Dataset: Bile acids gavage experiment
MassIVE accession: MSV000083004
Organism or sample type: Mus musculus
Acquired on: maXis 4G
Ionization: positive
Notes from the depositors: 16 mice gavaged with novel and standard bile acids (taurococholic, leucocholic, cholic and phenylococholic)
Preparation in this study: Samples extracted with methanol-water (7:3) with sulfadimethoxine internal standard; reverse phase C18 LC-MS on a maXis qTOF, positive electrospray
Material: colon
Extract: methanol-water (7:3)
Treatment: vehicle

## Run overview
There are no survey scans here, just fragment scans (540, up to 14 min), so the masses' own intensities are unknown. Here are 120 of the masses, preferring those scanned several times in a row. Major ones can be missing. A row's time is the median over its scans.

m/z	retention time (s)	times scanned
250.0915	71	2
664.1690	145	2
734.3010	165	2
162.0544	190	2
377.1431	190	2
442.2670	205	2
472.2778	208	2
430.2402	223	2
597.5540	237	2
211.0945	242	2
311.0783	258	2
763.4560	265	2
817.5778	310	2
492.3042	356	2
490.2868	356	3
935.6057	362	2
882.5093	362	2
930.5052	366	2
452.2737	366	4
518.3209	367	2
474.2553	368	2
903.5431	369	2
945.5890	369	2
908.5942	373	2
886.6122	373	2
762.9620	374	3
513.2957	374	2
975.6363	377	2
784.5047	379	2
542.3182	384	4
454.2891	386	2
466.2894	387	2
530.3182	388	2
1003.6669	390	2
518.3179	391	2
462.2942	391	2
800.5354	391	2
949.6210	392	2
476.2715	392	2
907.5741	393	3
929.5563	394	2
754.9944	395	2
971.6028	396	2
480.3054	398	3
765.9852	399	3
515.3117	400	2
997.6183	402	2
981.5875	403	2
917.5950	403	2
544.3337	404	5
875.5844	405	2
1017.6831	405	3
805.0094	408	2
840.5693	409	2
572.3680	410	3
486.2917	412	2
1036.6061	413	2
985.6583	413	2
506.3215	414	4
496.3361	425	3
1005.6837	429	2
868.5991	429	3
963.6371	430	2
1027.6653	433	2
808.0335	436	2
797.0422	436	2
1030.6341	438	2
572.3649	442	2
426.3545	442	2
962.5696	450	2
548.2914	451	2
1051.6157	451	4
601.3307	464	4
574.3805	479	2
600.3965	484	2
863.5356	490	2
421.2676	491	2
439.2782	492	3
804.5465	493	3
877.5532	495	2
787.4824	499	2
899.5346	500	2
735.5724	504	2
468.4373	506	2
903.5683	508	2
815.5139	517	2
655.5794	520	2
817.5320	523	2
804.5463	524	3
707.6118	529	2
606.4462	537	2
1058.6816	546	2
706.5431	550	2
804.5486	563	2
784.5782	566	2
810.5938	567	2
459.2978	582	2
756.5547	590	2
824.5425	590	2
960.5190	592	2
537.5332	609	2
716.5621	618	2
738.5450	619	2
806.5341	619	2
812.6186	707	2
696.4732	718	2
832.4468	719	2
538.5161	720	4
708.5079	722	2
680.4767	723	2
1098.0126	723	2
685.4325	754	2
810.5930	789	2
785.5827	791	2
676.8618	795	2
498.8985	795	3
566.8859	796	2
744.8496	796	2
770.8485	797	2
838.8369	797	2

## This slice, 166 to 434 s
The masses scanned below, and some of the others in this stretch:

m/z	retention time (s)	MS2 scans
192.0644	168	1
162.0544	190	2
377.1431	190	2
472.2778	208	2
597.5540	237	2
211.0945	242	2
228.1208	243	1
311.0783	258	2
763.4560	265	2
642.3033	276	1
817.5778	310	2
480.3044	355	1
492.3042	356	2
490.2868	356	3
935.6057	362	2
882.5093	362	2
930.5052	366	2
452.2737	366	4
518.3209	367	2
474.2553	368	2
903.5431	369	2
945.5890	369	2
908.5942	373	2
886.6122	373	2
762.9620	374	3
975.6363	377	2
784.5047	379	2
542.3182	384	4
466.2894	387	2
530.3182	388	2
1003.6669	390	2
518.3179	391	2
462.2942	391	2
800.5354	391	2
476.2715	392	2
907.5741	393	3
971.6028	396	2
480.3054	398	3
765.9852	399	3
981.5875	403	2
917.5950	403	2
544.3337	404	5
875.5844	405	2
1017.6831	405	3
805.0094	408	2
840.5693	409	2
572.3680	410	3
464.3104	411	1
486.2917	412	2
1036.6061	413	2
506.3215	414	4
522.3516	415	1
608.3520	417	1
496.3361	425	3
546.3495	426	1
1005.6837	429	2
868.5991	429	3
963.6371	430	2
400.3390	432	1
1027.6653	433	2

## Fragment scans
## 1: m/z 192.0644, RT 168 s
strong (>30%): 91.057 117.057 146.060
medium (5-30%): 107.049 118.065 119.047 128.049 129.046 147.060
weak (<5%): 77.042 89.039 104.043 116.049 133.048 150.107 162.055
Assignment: [M+H]+, C10H9NO3, O=C(O)Cc1c[nH]c2ccc(O)cc12, 5-hydroxyindole-3-acetic acid [level 2] Stereochemistry is not determined. Compound class: Organoheterocyclic compounds / Indoles and derivatives.

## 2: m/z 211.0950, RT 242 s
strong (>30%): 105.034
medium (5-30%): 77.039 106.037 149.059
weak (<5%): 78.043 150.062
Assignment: [M+H]+ of C11H14O4, probably 2-(2-Hydroxyethoxy)ethyl benzoate, O=C(OCCOCCO)c1ccccc1. Likely class: Benzene and substituted derivatives.
Candidates for C11H14O4 [M+H]+, with the chance of each: 2-(2-Hydroxyethoxy)ethyl benzoate, O=C(OCCOCCO)c1ccccc1 (73%); something else (27%)

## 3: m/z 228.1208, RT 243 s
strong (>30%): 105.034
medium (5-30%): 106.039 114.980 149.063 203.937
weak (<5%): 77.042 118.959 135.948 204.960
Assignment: Appears at about the same time as scan 2, and the two masses fit one molecule, C11H14O4, as [M+H]+ there and [M+NH4]+ here. [M+NH4]+ of C11H14O4, probably 2-(2-Hydroxyethoxy)ethyl benzoate, O=C(OCCOCCO)c1ccccc1. Likely class: Benzene and substituted derivatives. This scan alone may not settle the call.
Candidates for C11H14O4 [M+NH4]+, with the chance of each: 2-(2-Hydroxyethoxy)ethyl benzoate, O=C(OCCOCCO)c1ccccc1 (77%); something else (23%)

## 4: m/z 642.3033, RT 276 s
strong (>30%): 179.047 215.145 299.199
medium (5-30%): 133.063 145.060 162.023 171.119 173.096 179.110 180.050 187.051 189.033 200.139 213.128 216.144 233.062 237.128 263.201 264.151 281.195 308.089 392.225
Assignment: By mass alone: 145.060 C5H9N2O3+. Formula: undetermined. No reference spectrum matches.

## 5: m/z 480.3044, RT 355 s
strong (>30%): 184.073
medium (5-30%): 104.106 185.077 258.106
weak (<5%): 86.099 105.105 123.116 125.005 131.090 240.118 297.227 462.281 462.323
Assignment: Lipid: LPC 15:1 (C23H46NO7P, [M+H]+).

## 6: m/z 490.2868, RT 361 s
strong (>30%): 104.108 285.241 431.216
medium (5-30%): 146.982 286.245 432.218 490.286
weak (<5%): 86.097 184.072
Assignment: Lipid LPC 14:0 (C22H46NO7P, [M+Na]+), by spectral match. Class: lysophosphatidylcholine.

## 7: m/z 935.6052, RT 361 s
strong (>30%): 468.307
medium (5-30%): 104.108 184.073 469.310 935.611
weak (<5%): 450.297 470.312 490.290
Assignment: The ion is C44H93N2O14P2+. Likely class: Glycerophospholipids.

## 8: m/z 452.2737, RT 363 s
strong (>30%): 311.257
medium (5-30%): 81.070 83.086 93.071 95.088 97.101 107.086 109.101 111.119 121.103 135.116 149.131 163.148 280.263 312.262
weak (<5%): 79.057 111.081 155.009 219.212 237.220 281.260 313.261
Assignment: [M+H]+ of LPE 16:1, C21H42NO7P (rule-based lipid annotation).

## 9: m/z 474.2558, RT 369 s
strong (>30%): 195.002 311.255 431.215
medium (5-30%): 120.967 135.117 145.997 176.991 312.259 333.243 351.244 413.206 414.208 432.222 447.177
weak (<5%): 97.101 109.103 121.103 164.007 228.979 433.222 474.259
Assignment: Elutes with scan 8, and together they fit one molecule, C21H42NO7P, as [M+H]+ there and [M+Na]+ here. So this ion is probably C21H42NNaO7P+.

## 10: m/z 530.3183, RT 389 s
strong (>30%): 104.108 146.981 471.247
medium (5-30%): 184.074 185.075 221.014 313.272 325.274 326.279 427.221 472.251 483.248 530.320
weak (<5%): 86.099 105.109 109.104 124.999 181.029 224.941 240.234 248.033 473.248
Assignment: The ion is C25H50NNaO7P+. Likely class: Glycerophospholipids.

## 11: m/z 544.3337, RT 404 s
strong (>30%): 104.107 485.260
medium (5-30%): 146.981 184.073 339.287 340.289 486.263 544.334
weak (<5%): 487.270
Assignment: The ion is C26H52NNaO7P+.

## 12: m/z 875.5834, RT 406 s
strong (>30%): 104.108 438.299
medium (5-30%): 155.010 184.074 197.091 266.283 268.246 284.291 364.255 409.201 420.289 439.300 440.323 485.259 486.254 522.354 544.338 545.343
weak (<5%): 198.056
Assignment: Tentative composition C42H89N2O12P2+.

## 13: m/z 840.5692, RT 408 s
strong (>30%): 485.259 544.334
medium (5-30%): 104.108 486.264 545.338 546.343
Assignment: A weak lead: PC 36:2;O2, C44H84NO10P, [M+Na]+. This ion alone may not settle the call.

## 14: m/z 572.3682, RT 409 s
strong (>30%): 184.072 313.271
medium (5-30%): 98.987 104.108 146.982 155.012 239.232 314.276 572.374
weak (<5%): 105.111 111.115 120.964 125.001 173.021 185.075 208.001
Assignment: The ion is C30H55NO7P+.

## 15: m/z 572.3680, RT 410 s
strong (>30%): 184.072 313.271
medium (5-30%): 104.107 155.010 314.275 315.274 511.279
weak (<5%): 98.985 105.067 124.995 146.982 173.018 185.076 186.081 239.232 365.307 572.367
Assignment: A weak lead: LPC 22:4, C30H54NO7P, [M+H]+.

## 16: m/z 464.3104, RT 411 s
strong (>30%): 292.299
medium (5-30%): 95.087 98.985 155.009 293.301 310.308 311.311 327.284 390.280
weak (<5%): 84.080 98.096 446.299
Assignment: LPE O-18:2, C23H46NO6P, [M+H]+ (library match). Compound class: ether lysophosphatidylethanolamine.

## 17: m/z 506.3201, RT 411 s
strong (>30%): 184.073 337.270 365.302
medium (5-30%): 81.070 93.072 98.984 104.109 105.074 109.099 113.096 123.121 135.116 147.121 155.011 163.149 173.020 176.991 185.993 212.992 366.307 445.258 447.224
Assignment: The ion is C25H49NO7P+.

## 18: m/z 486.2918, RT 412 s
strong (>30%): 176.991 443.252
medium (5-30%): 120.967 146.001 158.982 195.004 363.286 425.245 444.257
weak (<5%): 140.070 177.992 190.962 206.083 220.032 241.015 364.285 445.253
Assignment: Comes out with scan 16, and together they fit one molecule, C23H46NO6P, as [M+H]+ there and [M+Na]+ here. Likely the lipid LPE O-18:2 (C23H46NO6P, [M+Na]+).

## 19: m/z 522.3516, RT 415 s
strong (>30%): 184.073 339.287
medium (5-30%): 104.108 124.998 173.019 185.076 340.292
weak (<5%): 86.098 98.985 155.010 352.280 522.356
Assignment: Level 3: LPC 18:1 | C26H52NO7P | [M+H]+.

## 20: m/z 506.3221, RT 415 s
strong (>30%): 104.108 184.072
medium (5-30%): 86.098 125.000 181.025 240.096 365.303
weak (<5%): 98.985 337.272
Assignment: The ion is C25H49NO7P+. Likely class: Glycerophospholipids.

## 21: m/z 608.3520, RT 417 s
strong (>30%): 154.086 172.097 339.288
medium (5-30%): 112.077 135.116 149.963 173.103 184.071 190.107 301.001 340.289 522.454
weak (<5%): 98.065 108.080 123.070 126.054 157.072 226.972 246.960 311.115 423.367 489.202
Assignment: C29H55NO10P+; most likely C29H54NO10P as [M+H]+. No structure assigned.
Candidates for C29H54NO10P [M+H]+, with the chance of each: CCCCCCCCC=CCCCCCCCC(=O)OCC(O)COP(=O)(O)OCC(NC(=O)CCCC)C(=O)O (21%); something else (79%)

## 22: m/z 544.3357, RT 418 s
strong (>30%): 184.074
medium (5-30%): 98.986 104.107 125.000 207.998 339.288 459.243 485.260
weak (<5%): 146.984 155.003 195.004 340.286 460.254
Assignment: A weak lead: LPC 20:4, C28H50NO7P, [M+H]+.

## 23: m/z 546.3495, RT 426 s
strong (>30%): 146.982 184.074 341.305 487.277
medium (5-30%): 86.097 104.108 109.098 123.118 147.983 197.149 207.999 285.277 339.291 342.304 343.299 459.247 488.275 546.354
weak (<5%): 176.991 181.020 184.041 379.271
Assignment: The ion is C26H54NNaO7P+. Likely class: Glycerophospholipids.

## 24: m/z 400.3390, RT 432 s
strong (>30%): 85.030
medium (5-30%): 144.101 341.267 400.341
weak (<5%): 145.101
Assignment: [M+H]+ of CAR 16:0, C23H45NO4 (rule-based lipid annotation).

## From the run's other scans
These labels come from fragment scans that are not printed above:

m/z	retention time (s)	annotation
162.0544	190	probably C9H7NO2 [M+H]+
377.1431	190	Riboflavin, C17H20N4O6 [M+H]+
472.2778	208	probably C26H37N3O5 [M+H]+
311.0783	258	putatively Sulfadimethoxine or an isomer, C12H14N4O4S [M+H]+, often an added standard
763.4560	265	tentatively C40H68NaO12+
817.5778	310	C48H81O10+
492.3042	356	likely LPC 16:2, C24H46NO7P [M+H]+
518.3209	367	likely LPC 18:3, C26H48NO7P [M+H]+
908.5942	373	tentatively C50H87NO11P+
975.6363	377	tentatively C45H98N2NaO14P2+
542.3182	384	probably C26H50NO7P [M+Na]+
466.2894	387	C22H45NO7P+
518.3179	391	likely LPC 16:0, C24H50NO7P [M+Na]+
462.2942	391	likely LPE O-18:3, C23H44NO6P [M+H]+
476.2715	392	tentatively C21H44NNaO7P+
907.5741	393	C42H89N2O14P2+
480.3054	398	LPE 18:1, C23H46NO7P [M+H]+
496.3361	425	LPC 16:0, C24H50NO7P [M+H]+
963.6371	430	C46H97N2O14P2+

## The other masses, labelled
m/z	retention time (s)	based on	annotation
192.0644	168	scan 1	putatively 5-hydroxyindole-3-acetic acid, C10H9NO3 [M+H]+
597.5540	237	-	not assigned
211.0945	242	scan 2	likely 2-(2-Hydroxyethoxy)ethyl benzoate, C11H14O4 [M+H]+, usually a lab contaminant
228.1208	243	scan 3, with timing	probably [M+NH4]+ of the molecule that gives 211.0945 (likely 2-(2-Hydroxyethoxy)ethyl benzoate), usually a lab contaminant
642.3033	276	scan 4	not assigned
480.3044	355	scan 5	LPC 15:1, C23H46NO7P [M+H]+
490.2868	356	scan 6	putatively LPC 14:0, C22H46NO7P [M+Na]+
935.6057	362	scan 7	C44H93N2O14P2+
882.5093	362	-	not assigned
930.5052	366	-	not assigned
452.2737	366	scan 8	LPE 16:1, C21H42NO7P [M+H]+
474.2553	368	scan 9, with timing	probably [M+Na]+ of the molecule that gives 452.2737 (LPE 16:1)
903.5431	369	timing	probably [2M+H]+ of the molecule that gives 452.2737 (LPE 16:1)
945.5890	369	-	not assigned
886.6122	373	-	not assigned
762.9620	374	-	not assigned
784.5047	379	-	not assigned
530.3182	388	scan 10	C25H50NNaO7P+
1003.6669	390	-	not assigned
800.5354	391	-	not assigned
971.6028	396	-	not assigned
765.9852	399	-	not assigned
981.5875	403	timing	probably [2M+Na]+ of the molecule that gives 480.3054 (LPE 18:1)
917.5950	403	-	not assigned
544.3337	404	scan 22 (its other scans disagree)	tentatively LPC 20:4, C28H50NO7P [M+H]+
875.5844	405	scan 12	tentatively C42H89N2O12P2+
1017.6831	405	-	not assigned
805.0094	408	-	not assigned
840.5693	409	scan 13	tentatively PC 36:2;O2, C44H84NO10P [M+Na]+
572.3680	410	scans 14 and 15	tentatively LPC 22:4, C30H54NO7P [M+H]+
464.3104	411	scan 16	putatively LPE O-18:2, C23H46NO6P [M+H]+
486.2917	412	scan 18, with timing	probably [M+Na]+ of the molecule that gives 464.3104 (putatively LPE O-18:2)
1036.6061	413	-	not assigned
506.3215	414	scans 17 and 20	probably C25H49NO7P+
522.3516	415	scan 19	LPC 18:1, C26H52NO7P [M+H]+
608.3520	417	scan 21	probably C29H54NO10P [M+H]+
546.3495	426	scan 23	C26H54NNaO7P+
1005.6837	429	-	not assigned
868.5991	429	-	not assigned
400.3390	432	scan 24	CAR 16:0, C23H45NO4 [M+H]+
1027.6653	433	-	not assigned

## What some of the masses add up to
- At 242 s, 2 masses probably come from one molecule, likely 2-(2-Hydroxyethoxy)ethyl benzoate (C11H14O4), usually a lab contaminant: 211.0945 [M+H]+ and 228.1208 [M+NH4]+.
- At 366 s, 3 masses probably come from one molecule, LPE 16:1 (C21H42NO7P): 452.2737 [M+H]+, 474.2553 [M+Na]+ and 903.5431 [2M+H]+.
- At 398 s, 2 masses probably come from one molecule, LPE 18:1 (C23H46NO7P): 480.3054 [M+H]+ and 981.5875 [2M+Na]+.
- At 411 s, 2 masses probably come from one molecule, putatively LPE O-18:2 (C23H46NO6P): 464.3104 [M+H]+ and 486.2917 [M+Na]+.